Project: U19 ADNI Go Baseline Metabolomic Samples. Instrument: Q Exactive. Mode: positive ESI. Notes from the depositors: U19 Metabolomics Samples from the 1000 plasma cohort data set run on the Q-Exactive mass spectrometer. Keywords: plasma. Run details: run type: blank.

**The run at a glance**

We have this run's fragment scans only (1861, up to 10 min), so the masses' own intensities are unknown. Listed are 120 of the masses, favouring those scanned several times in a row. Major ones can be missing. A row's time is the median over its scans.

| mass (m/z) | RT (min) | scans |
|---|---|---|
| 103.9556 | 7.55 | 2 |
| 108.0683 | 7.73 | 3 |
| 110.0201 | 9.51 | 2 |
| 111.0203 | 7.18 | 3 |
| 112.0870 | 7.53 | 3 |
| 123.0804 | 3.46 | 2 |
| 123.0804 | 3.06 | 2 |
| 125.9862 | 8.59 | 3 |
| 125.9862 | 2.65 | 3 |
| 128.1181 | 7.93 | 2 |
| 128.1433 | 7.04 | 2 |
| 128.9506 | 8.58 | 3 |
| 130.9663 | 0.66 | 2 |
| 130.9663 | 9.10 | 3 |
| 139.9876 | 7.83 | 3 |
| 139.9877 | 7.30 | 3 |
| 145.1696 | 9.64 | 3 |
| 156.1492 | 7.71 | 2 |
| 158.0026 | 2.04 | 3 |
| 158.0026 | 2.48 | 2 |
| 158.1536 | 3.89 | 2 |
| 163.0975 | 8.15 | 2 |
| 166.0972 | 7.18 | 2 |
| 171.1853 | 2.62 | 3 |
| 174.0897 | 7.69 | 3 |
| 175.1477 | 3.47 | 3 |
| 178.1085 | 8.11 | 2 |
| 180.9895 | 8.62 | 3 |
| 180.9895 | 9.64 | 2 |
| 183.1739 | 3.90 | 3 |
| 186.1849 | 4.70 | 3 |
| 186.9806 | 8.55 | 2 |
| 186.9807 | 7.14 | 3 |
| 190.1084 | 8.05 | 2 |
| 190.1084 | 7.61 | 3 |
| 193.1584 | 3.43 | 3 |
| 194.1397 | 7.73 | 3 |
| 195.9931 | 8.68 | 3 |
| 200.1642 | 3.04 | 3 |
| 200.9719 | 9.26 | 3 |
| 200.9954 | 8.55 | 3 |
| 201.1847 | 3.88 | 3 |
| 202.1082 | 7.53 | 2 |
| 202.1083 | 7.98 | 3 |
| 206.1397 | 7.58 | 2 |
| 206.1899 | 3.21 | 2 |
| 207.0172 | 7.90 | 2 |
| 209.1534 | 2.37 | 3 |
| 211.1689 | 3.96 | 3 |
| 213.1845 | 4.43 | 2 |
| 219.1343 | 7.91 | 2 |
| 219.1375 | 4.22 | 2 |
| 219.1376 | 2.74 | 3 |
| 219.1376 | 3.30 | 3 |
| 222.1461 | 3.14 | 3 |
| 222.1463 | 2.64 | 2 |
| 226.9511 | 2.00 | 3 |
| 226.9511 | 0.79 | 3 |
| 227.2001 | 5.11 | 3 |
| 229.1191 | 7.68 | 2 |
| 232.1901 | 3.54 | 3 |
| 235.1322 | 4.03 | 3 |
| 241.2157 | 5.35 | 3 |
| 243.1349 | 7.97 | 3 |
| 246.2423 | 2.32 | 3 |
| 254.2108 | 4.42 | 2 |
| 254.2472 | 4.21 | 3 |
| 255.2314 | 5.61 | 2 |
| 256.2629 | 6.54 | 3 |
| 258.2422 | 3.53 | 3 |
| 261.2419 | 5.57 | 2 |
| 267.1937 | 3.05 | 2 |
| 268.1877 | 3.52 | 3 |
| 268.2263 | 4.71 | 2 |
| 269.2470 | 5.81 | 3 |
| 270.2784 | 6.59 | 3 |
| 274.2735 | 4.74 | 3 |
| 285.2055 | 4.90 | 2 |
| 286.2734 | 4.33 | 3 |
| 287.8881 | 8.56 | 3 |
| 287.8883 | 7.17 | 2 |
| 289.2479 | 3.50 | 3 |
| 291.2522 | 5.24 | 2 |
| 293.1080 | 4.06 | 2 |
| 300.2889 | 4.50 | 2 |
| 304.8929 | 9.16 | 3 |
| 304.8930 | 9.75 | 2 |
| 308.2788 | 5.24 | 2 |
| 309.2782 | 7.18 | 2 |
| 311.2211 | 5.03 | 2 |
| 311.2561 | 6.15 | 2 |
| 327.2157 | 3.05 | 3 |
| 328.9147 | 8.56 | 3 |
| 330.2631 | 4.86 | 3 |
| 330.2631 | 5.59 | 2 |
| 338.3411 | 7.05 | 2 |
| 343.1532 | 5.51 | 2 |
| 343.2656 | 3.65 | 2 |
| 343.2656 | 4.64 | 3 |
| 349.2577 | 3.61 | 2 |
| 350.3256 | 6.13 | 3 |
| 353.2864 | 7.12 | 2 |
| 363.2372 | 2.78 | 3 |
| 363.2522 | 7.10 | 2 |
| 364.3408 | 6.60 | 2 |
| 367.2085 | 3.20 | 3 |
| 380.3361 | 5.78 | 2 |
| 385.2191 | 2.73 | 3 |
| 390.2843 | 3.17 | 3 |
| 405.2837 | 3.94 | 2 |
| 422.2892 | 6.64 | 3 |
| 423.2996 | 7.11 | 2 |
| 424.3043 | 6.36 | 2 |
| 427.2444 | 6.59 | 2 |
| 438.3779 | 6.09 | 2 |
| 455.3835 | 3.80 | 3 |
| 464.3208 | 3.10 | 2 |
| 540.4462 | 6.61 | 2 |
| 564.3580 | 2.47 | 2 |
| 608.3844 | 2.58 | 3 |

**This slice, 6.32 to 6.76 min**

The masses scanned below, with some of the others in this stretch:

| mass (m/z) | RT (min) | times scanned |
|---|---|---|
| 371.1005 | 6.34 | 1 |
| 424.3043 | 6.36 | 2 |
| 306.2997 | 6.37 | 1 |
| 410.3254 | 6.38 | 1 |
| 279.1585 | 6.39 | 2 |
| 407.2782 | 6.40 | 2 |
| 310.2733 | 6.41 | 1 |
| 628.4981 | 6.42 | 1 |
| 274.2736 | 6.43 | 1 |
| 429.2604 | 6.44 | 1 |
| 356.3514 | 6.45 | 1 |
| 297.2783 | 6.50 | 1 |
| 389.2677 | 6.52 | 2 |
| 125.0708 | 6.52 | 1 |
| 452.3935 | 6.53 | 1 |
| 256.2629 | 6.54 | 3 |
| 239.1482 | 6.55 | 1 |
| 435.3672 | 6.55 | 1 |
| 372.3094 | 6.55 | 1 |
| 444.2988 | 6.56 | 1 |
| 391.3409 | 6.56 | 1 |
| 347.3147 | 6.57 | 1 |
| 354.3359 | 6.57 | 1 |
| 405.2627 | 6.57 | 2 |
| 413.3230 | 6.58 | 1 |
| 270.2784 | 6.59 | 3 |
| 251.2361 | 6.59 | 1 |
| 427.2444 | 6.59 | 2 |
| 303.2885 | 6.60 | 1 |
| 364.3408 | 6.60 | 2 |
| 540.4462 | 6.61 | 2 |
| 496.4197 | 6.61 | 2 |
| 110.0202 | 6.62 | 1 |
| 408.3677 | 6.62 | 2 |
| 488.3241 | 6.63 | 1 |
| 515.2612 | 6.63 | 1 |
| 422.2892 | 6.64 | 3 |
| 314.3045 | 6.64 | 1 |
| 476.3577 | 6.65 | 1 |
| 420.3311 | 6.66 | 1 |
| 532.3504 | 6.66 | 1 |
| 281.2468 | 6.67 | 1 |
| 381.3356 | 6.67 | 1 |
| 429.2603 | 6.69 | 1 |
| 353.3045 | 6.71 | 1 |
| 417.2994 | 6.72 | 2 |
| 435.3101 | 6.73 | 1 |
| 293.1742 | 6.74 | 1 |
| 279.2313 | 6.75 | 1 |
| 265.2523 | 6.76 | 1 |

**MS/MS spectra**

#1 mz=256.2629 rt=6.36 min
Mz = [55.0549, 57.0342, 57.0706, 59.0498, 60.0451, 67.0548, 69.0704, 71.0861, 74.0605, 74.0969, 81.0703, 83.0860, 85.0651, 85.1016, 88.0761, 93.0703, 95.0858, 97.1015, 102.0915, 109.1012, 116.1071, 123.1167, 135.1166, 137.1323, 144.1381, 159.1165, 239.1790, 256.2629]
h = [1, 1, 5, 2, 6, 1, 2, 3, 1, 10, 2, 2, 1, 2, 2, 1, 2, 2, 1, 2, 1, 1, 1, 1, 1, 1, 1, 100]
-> Composition C16H34NO+; not identified further. (p = 1.00).
Peak assignments:
- 55.0549 C4H7+
- 57.0342 C3H5O+
- 57.0706 C4H9+
- 59.0498 C3H7O+
- 60.0451 C2H6NO+
- 67.0548 C5H7+
- 69.0704 C5H9+
- 71.0861 C5H11+
- 74.0605 C3H8NO+
- 74.0969 C4H12N+
- 81.0703 C6H9+
- 83.0860 C6H11+
- 85.0651 C5H9O+
- 85.1016 C6H13+
- 88.0761 C4H10NO+
- 93.0703 C7H9+
- 95.0858 C7H11+
- 97.1015 C7H13+
- 102.0915 C5H12NO+
- 109.1012 C8H13+
- 116.1071 C6H14NO+
- 137.1323 C10H17+
- 144.1381 C8H18NO+
- 256.2629 C16H34NO+ (precursor)

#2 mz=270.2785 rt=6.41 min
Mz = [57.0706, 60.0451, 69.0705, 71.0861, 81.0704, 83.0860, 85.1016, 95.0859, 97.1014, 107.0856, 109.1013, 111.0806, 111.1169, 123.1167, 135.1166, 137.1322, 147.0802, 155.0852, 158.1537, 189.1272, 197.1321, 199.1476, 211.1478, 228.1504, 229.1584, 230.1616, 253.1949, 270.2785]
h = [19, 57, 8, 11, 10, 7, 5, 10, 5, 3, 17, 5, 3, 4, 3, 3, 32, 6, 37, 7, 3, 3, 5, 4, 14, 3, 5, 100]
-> Likely formula C17H35NO ([M+H]+, ion C17H36NO+). (p = 0.84).
Peak assignments:
- 57.0706 C4H9+
- 60.0451 C2H6NO+
- 69.0705 C5H9+
- 71.0861 C5H11+
- 81.0704 C6H9+
- 83.0860 C6H11+
- 85.1016 C6H13+
- 95.0859 C7H11+
- 97.1014 C7H13+
- 107.0856 C8H11+
- 109.1013 C8H13+
- 111.0806 C7H11O+
- 111.1169 C8H15+
- 137.1322 C10H17+
- 158.1537 C9H20NO+
- 270.2785 C17H36NO+ (precursor)

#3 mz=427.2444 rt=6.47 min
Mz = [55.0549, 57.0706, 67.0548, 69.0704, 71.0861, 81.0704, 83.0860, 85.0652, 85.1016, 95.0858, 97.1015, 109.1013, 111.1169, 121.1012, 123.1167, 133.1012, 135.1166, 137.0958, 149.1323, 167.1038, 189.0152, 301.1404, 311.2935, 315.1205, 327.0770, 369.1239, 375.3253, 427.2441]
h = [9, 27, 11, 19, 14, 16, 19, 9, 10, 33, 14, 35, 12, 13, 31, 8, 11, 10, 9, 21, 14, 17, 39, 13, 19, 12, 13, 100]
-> Tentative composition C24H36NaO5+. This scan alone may not settle the call. (p = 0.80).
Peak assignments:
- 55.0549 C4H7+
- 57.0706 C4H9+
- 67.0548 C5H7+
- 69.0704 C5H9+
- 71.0861 C5H11+
- 81.0704 C6H9+
- 83.0860 C6H11+
- 85.0652 C5H9O+
- 85.1016 C6H13+
- 95.0858 C7H11+
- 97.1015 C7H13+
- 109.1013 C8H13+
- 111.1169 C8H15+
- 133.1012 C10H13+
- 137.0958 C9H13O+
- 149.1323 C11H17+
- 167.1038 C8H16NaO2+
- 189.0152 C8H6NaO4+
- 301.1404 C16H22NaO4+
- 315.1205 C16H20NaO5+
- 427.2441 C24H36NaO5+ (precursor)

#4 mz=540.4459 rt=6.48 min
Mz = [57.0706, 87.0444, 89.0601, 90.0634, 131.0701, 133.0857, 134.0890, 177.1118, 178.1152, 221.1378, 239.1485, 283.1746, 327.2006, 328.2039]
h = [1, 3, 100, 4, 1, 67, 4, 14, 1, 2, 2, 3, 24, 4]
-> [M+NH4]+ of C28H58O8; a weak lead is CCCCCCCCCCCCCCOCCOCCOCCOCCOCCOCCOCCO or something close to it. (p = 0.60) Likely class: Organooxygen compounds.

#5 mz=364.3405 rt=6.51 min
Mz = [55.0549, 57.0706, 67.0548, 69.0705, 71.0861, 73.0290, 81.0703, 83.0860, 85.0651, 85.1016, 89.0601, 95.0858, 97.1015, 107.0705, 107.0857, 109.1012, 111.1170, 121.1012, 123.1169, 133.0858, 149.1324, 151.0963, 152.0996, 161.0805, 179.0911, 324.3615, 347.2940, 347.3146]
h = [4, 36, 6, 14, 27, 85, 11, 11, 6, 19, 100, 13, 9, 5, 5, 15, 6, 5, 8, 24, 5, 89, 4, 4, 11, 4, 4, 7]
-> [M+NH4]+ of C20H42O4; a weak lead is 2-[2-(2-tetradecoxyethoxy)ethoxy]ethanol, CCCCCCCCCCCCCCOCCOCCOCCO or something close to it. (p = 0.67). Likely class: Organooxygen compounds.
Peak assignments:
- 55.0549 C4H7+
- 57.0706 C4H9+
- 67.0548 C5H7+
- 69.0705 C5H9+
- 71.0861 C5H11+
- 73.0290 C3H5O2+
- 81.0703 C6H9+
- 83.0860 C6H11+
- 85.0651 C5H9O+
- 85.1016 C6H13+
- 95.0858 C7H11+
- 97.1015 C7H13+
- 107.0705 C4H11O3+
- 107.0857 C8H11+
- 109.1012 C8H13+
- 111.1170 C8H15+
- 149.1324 C11H17+
- 151.0963 C6H15O4+

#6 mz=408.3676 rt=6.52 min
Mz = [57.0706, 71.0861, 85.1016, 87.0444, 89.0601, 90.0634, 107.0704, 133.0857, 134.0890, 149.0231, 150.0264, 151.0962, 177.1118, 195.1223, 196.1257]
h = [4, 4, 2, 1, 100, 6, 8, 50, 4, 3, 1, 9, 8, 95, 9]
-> [M+NH4]+ of C22H46O5; a weak lead is 2-[2-[2-(2-tetradecoxyethoxy)ethoxy]ethoxy]ethanol, CCCCCCCCCCCCCCOCCOCCOCCOCCO or something close to it. (p = 0.64). Likely class: Organooxygen compounds.
Peak assignments:
- 57.0706 C4H9+
- 71.0861 C5H11+
- 107.0704 C4H11O3+
- 151.0962 C6H15O4+
- 195.1223 C8H19O5+

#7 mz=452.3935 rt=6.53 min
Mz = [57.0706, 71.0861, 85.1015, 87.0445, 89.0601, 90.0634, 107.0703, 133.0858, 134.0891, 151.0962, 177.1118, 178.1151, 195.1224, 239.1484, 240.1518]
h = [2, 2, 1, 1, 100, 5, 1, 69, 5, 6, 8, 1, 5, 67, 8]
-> Likely CCCCCCCCCCCCCCOCCOCCOCCOCCOCCO or a close isomer (C24H50O6, [M+NH4]+). (p = 0.75). Likely class: Organooxygen compounds.
Peak assignments:
- 151.0962 C6H15O4+
- 195.1224 C8H19O5+
- 239.1484 C10H23O6+

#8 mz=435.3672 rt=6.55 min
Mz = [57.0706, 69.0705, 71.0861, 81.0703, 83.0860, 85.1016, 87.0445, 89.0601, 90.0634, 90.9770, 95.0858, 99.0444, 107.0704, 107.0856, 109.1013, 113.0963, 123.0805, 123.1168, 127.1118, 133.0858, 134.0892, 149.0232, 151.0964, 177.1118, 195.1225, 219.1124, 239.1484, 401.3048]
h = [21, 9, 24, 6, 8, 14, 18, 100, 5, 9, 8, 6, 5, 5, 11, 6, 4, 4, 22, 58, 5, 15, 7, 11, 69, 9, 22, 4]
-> Appears at about the same time as scan 7, and the two masses fit one molecule, C24H50O6, as [M+NH4]+ there and [M+H]+ here. So this ion is probably C24H51O6+.
Possible structures for C24H50O6 [M+H]+ (probability):
- CCCCCCCCCCCCCCOCCOCCOCCOCCOCCO 0.53
- not listed 0.47
Peak assignments:
- 57.0706 C4H9+
- 69.0705 C5H9+
- 71.0861 C5H11+
- 81.0703 C6H9+
- 83.0860 C6H11+
- 85.1016 C6H13+
- 87.0445 C4H7O2+
- 95.0858 C7H11+
- 99.0444 C5H7O2+
- 107.0704 C4H11O3+
- 107.0856 C8H11+
- 109.1013 C8H13+
- 113.0963 C7H13O+
- 123.0805 C8H11O+
- 127.1118 C8H15O+
- 151.0964 C6H15O4+
- 195.1225 C8H19O5+
- 239.1484 C10H23O6+

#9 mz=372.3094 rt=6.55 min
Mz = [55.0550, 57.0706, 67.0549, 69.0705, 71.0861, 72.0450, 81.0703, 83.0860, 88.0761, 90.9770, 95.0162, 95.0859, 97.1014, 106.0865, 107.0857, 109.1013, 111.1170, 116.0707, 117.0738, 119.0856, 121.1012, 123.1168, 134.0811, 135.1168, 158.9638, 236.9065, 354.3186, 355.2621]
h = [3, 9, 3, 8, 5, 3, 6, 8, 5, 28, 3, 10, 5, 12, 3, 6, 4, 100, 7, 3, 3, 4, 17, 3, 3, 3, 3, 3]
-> Composition C21H42NO4+; not identified further. (p = 1.00).
Peak assignments:
- 57.0706 C4H9+
- 69.0705 C5H9+
- 71.0861 C5H11+
- 81.0703 C6H9+
- 83.0860 C6H11+
- 88.0761 C4H10NO+
- 95.0859 C7H11+
- 97.1014 C7H13+
- 106.0865 C4H12NO2+
- 109.1013 C8H13+
- 116.0707 C5H10NO2+
- 134.0811 C5H12NO3+

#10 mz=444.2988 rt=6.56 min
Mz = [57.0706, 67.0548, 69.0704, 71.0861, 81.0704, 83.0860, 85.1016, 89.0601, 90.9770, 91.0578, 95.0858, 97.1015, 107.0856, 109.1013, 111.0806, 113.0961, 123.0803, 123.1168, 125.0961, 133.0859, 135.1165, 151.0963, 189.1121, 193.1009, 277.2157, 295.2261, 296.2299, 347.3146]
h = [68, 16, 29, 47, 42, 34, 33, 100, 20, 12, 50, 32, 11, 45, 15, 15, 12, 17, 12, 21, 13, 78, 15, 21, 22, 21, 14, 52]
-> By mass alone: 133.0859 C6H13O3+, 125.0961 C8H13O+, 123.0803 C8H11O+, 113.0961 C7H13O+, 111.0806 C7H11O+, 109.1013 C8H13+, 107.0856 C8H11+, 97.1015 C7H13+, 95.0858 C7H11+, 89.0601 C4H9O2+, 85.1016 C6H13+, 83.0860 C6H11+, 81.0704 C6H9+, 71.0861 C5H11+, 69.0704 C5H9+. Often a marker: 133.0859 (polyethylene glycol unit), 89.0601 (polyethylene glycol unit); isomers are possible. No confident formula. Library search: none.

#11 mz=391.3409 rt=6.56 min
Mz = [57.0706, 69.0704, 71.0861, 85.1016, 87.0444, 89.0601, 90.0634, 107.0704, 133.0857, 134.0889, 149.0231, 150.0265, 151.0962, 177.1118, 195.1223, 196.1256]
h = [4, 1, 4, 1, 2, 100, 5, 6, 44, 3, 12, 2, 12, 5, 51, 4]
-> Comes out with scan 6, and the two masses fit one molecule, C22H46O5, as [M+NH4]+ there and [M+H]+ here. The ion is then C22H47O5+.
Peak assignments:
- 107.0704 C4H11O3+
- 151.0962 C6H15O4+
- 195.1223 C8H19O5+

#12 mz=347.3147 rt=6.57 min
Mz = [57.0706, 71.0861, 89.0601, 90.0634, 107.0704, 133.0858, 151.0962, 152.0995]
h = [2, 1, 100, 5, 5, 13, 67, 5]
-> Elutes with scan 5, and together they fit one molecule, C20H42O4, as [M+NH4]+ there and [M+H]+ here. The ion is then C20H43O4+.
Peak assignments:
- 107.0704 C4H11O3+
- 151.0962 C6H15O4+

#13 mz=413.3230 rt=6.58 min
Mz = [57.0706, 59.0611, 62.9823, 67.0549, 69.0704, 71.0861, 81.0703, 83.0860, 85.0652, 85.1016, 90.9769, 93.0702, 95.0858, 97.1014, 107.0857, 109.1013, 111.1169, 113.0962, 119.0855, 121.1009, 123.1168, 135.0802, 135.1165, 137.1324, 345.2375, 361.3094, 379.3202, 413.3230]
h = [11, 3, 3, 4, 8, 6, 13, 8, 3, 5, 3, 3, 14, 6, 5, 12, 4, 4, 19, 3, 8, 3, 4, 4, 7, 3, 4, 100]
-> Elutes with scan 6, and the two masses fit one molecule, C22H46O5, as [M+NH4]+ there and [M+Na]+ here. [M+Na]+ of C22H46O5; a weak lead is 2-[2-[2-(2-tetradecoxyethoxy)ethoxy]ethoxy]ethanol, CCCCCCCCCCCCCCOCCOCCOCCOCCO or something close to it. (p = 0.67). Likely class: Organooxygen compounds. Another ion of the same compound would help confirm this.
Peak assignments:
- 57.0706 C4H9+
- 67.0549 C5H7+
- 69.0704 C5H9+
- 71.0861 C5H11+
- 81.0703 C6H9+
- 83.0860 C6H11+
- 85.0652 C5H9O+
- 85.1016 C6H13+
- 93.0702 C7H9+
- 95.0858 C7H11+
- 97.1014 C7H13+
- 107.0857 C8H11+
- 109.1013 C8H13+
- 111.1169 C8H15+
- 113.0962 C7H13O+
- 119.0855 C9H11+
- 135.0802 C9H11O+
- 137.1324 C10H17+
- 413.3230 C22H46NaO5+ (precursor)

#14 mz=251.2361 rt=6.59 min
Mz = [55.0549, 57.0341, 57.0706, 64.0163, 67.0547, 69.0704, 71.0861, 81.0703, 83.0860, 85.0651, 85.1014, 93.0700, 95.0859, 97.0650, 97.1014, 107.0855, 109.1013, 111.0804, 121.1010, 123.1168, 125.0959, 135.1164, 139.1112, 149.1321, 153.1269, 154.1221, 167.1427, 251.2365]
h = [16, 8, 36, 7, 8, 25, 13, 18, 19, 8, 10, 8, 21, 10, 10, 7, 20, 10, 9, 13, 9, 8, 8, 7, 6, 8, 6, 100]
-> Composition C17H31O+; not identified further. (p = 0.99).
Peak assignments:
- 55.0549 C4H7+
- 57.0341 C3H5O+
- 57.0706 C4H9+
- 67.0547 C5H7+
- 69.0704 C5H9+
- 71.0861 C5H11+
- 81.0703 C6H9+
- 83.0860 C6H11+
- 85.0651 C5H9O+
- 85.1014 C6H13+
- 93.0700 C7H9+
- 95.0859 C7H11+
- 97.0650 C6H9O+
- 97.1014 C7H13+
- 107.0855 C8H11+
- 109.1013 C8H13+
- 111.0804 C7H11O+
- 125.0959 C8H13O+
- 139.1112 C9H15O+
- 149.1321 C11H17+
- 153.1269 C10H17O+
- 167.1427 C11H19O+
- 251.2365 C17H31O+ (precursor)

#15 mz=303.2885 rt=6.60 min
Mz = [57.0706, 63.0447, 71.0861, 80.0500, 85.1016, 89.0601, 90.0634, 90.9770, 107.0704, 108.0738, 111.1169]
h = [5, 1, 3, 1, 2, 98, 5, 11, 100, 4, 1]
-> [M+H]+ of C18H38O3; a weak lead is 2-(2-tetradecoxyethoxy)ethanol, CCCCCCCCCCCCCCOCCOCCO or something close to it. (p = 0.51).
Peak assignments:
- 57.0706 C4H9+
- 107.0704 C4H11O3+

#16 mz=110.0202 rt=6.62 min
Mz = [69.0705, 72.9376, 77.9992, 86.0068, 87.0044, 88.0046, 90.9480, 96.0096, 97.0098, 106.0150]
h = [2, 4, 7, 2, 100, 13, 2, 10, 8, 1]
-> Reads as inorganic or metal-containing ion. This scan alone may not settle the call. (p = 0.89)

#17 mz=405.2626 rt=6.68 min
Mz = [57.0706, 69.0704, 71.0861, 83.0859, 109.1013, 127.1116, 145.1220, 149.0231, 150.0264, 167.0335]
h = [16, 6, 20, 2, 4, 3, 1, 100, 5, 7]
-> Likely formula C24H36O5 ([M+H]+, ion C24H37O5+). (p = 0.71). Likely class: Benzene and substituted derivatives.
Peak assignments:
- 57.0706 C4H9+
- 69.0704 C5H9+
- 71.0861 C5H11+
- 149.0231 C8H5O3+
- 167.0335 C8H7O4+

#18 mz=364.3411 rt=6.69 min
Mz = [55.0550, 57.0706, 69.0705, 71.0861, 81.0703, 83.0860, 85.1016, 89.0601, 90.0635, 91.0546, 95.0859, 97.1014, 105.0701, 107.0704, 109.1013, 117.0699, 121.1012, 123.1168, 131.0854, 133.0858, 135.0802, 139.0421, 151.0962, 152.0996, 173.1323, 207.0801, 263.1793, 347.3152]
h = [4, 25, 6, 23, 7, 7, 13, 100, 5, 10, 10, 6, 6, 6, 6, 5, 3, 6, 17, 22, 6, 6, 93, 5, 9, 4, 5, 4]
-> [M+NH4]+ of C20H42O4; a weak lead is 2-[2-(2-tetradecoxyethoxy)ethoxy]ethanol, CCCCCCCCCCCCCCOCCOCCOCCO or something close to it. (p = 0.61). Likely class: Organooxygen compounds.
Peak assignments:
- 57.0706 C4H9+
- 69.0705 C5H9+
- 71.0861 C5H11+
- 81.0703 C6H9+
- 83.0860 C6H11+
- 85.1016 C6H13+
- 91.0546 C7H7+
- 95.0859 C7H11+
- 97.1014 C7H13+
- 105.0701 C8H9+
- 107.0704 C4H11O3+
- 109.1013 C8H13+
- 151.0962 C6H15O4+
- 347.3152 C20H43O4+

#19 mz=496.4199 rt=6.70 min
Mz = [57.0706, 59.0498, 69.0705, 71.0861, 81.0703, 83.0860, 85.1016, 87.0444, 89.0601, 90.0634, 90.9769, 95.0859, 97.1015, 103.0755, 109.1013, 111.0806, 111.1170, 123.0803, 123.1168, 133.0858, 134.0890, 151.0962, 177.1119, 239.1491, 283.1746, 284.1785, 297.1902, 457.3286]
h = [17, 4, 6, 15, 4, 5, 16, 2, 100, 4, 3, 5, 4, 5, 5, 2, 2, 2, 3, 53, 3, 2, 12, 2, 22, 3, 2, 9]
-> [M+NH4]+ of C26H54O7; a weak lead is 3,6,9,12,15,18-Hexaoxadotriacontan-1-ol, CCCCCCCCCCCCCCOCCOCCOCCOCCOCCOCCO or something close to it. (p = 0.56). Likely class: Organooxygen compounds.
Peak assignments:
- 57.0706 C4H9+
- 59.0498 C3H7O+
- 69.0705 C5H9+
- 71.0861 C5H11+
- 81.0703 C6H9+
- 83.0860 C6H11+
- 85.1016 C6H13+
- 95.0859 C7H11+
- 97.1015 C7H13+
- 103.0755 C5H11O2+
- 109.1013 C8H13+
- 283.1746 C12H27O7+

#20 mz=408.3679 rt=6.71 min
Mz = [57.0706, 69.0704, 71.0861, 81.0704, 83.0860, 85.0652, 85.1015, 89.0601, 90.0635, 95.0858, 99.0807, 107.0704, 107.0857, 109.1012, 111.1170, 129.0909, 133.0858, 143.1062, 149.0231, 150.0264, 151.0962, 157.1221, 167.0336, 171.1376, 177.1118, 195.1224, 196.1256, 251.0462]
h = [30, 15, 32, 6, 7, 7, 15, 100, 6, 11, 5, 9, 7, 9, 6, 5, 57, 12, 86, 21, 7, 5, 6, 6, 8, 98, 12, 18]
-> Likely formula C22H46O5 ([M+NH4]+, ion C22H50NO5+). (p = 0.73).
Possible structures for C22H46O5 [M+NH4]+ (probability):
- 2-[2-[2-(2-tetradecoxyethoxy)ethoxy]ethoxy]ethanol, CCCCCCCCCCCCCCOCCOCCOCCOCCO 0.18
- 2-[2-[2-(2-tetradecan-6-yloxyethoxy)ethoxy]ethoxy]ethanol, CCCCCCCCC(CCCCC)OCCOCCOCCOCCO 0.03
- not listed 0.79
Peak assignments:
- 57.0706 C4H9+
- 69.0704 C5H9+
- 71.0861 C5H11+
- 81.0704 C6H9+
- 83.0860 C6H11+
- 85.0652 C5H9O+
- 85.1015 C6H13+
- 95.0858 C7H11+
- 99.0807 C6H11O+
- 107.0704 C4H11O3+
- 107.0857 C8H11+
- 109.1012 C8H13+
- 111.1170 C8H15+
- 129.0909 C7H13O2+
- 143.1062 C8H15O2+
- 151.0962 C6H15O4+
- 157.1221 C9H17O2+
- 171.1376 C10H19O2+
- 195.1224 C8H19O5+

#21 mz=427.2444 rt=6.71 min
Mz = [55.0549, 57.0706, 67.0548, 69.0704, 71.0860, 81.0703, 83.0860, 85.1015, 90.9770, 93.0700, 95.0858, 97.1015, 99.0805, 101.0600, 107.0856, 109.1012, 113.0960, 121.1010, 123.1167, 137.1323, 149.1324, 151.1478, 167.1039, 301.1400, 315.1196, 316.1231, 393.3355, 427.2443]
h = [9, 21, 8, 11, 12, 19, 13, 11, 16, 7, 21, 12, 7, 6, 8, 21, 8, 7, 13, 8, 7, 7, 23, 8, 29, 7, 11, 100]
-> Comes out with scan 17, and together they fit one molecule, C24H36O5, as [M+H]+ there and [M+Na]+ here. The ion is then C24H36NaO5+.
Peak assignments:
- 55.0549 C4H7+
- 57.0706 C4H9+
- 67.0548 C5H7+
- 69.0704 C5H9+
- 71.0860 C5H11+
- 81.0703 C6H9+
- 83.0860 C6H11+
- 85.1015 C6H13+
- 93.0700 C7H9+
- 95.0858 C7H11+
- 97.1015 C7H13+
- 99.0805 C6H11O+
- 101.0600 C5H9O2+
- 107.0856 C8H11+
- 109.1012 C8H13+
- 113.0960 C7H13O+
- 137.1323 C10H17+
- 149.1324 C11H17+
- 151.1478 C11H19+
- 167.1039 C8H16NaO2+
- 427.2443 C24H36NaO5+ (precursor)

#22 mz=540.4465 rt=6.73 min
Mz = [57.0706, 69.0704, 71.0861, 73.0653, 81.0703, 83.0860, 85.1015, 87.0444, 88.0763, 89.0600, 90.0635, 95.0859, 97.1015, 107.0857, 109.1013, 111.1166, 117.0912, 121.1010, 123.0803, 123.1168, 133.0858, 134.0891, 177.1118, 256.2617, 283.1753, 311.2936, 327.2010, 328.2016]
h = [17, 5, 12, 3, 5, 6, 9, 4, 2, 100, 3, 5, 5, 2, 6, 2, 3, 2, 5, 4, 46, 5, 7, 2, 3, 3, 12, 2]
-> Likely formula C28H58O8 ([M+NH4]+, ion C28H62NO8+). (p = 0.87). Likely class: Organooxygen compounds.
Possible structures for C28H58O8 [M+NH4]+ (probability):
- CCCCCCCCCCCCCCOCCOCCOCCOCCOCCOCCOCCO 0.38
- CCCCCCCCCCCCC(C)OCCOCCOCCOCCOCCOCCOCCO (in silico) 0.08
- not listed 0.54
Peak assignments:
- 57.0706 C4H9+
- 69.0704 C5H9+
- 71.0861 C5H11+
- 81.0703 C6H9+
- 83.0860 C6H11+
- 85.1015 C6H13+
- 95.0859 C7H11+
- 97.1015 C7H13+
- 109.1013 C8H13+
- 123.0803 C8H11O+
- 327.2010 C14H31O8+

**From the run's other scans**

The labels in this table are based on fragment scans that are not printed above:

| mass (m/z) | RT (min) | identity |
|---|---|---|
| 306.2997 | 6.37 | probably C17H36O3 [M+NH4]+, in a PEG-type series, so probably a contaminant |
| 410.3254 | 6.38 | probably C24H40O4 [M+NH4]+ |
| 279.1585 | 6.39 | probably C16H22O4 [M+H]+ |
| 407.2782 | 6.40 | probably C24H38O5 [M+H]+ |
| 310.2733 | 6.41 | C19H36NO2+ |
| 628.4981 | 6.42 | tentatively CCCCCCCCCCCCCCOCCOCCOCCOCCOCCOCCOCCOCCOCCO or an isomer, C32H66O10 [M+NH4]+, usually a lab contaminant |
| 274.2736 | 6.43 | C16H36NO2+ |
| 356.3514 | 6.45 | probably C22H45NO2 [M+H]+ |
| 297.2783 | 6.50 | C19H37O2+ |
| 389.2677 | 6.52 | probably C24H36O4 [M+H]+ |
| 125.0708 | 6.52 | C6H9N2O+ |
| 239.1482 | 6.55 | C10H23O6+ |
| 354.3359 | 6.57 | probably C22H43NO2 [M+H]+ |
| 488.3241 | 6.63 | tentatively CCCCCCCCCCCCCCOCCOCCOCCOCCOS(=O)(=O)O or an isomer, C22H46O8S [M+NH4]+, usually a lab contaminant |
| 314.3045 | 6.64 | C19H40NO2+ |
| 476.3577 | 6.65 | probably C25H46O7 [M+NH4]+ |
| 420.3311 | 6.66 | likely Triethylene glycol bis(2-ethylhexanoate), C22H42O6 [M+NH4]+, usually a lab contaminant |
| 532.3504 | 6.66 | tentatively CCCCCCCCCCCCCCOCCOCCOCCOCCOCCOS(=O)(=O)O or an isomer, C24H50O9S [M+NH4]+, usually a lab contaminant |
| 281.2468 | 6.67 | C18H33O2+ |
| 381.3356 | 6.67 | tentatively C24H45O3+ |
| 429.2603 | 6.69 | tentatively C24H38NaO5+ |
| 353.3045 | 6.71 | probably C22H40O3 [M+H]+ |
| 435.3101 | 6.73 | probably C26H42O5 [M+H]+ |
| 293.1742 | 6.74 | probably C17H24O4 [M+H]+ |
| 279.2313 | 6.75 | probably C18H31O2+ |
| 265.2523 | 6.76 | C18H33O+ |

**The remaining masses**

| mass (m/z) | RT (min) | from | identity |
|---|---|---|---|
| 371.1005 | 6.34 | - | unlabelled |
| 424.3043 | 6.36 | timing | probably [M+NH4]+ of the molecule that gives 407.2782 (C24H38O5) |
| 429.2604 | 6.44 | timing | probably [M+Na]+ of the molecule that gives 407.2782 (C24H38O5) |
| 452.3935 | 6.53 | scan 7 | likely CCCCCCCCCCCCCCOCCOCCOCCOCCOCCO or an isomer, C24H50O6 [M+NH4]+, usually a lab contaminant |
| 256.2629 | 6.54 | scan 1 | C16H34NO+ |
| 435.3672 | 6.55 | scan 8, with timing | probably [M+H]+ of the molecule that gives 452.3935 (likely CCCCCCCCCCCCCCOCCOCCOCCOCCOCCO or an isomer), usually a lab contaminant |
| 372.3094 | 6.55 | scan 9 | C21H42NO4+ |
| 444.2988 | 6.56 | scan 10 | unlabelled |
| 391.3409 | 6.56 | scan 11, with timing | probably [M+H]+ of the molecule that gives 408.3677 (C22H46O5), usually a lab contaminant |
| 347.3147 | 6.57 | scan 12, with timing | probably [M+H]+ of the molecule that gives 364.3408 (tentatively 2-[2-(2-tetradecoxyethoxy)ethoxy]ethanol or an isomer), usually a lab contaminant |
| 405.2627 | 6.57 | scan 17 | probably C24H36O5 [M+H]+ |
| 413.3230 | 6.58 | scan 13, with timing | probably [M+Na]+ of the molecule that gives 408.3677 (C22H46O5), usually a lab contaminant |
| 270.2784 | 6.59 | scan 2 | probably C17H35NO [M+H]+ |
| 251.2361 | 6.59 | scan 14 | C17H31O+ |
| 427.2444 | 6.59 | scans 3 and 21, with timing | probably [M+Na]+ of the molecule that gives 405.2627 (C24H36O5) |
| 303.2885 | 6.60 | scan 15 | tentatively 2-(2-tetradecoxyethoxy)ethanol or an isomer, C18H38O3 [M+H]+, usually a lab contaminant |
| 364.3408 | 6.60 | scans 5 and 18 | tentatively 2-[2-(2-tetradecoxyethoxy)ethoxy]ethanol or an isomer, C20H42O4 [M+NH4]+, usually a lab contaminant |
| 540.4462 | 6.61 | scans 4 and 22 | tentatively CCCCCCCCCCCCCCOCCOCCOCCOCCOCCOCCOCCO or an isomer, C28H58O8 [M+NH4]+, usually a lab contaminant |
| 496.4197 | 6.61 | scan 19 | tentatively 3,6,9,12,15,18-Hexaoxadotriacontan-1-ol or an isomer, C26H54O7 [M+NH4]+, usually a lab contaminant |
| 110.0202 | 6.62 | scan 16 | probably an inorganic or metal-containing ion |
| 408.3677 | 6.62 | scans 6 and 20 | tentatively 2-[2-[2-(2-tetradecoxyethoxy)ethoxy]ethoxy]ethanol or an isomer, C22H46O5 [M+NH4]+, usually a lab contaminant |
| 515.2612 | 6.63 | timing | probably [M+2Na-H]+ of the molecule that gives 488.3241 (tentatively CCCCCCCCCCCCCCOCCOCCOCCOCCOS(=O)(=O)O or an isomer), usually a lab contaminant |
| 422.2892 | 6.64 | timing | probably [M+NH4]+ of the molecule that gives 405.2627 (C24H36O5) |
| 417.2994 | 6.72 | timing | probably [M+H-H2O]+ of the molecule that gives 435.3101 (C26H42O5) |

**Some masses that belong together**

- At 6.40 min, 3 masses probably come from one molecule, C24H38O5: 407.2782 [M+H]+, 429.2604 [M+Na]+ and 424.3043 [M+NH4]+.
- At 6.53 min, 2 masses probably come from one molecule, likely CCCCCCCCCCCCCCOCCOCCOCCOCCOCCO or an isomer (C24H50O6), usually a lab contaminant: 452.3935 [M+NH4]+ and 435.3672 [M+H]+.
- At 6.57 min, 3 masses probably come from one molecule, C24H36O5: 405.2627 [M+H]+, 427.2444 [M+Na]+ and 422.2892 [M+NH4]+.
- At 6.60 min, 2 masses probably come from one molecule, tentatively 2-[2-(2-tetradecoxyethoxy)ethoxy]ethanol or an isomer (C20H42O4), usually a lab contaminant: 364.3408 [M+NH4]+ and 347.3147 [M+H]+.
- At 6.62 min, 3 masses probably come from one molecule, tentatively 2-[2-[2-(2-tetradecoxyethoxy)ethoxy]ethoxy]ethanol or an isomer (C22H46O5), usually a lab contaminant: 408.3677 [M+NH4]+, 391.3409 [M+H]+ and 413.3230 [M+Na]+.
- At 6.63 min, 2 masses probably come from one molecule, tentatively CCCCCCCCCCCCCCOCCOCCOCCOCCOS(=O)(=O)O or an isomer (C22H46O8S), usually a lab contaminant: 488.3241 [M+NH4]+ and 515.2612 [M+2Na-H]+.
- At 6.73 min, 2 masses probably come from one molecule, C26H42O5: 435.3101 [M+H]+ and 417.2994 [M+H-H2O]+.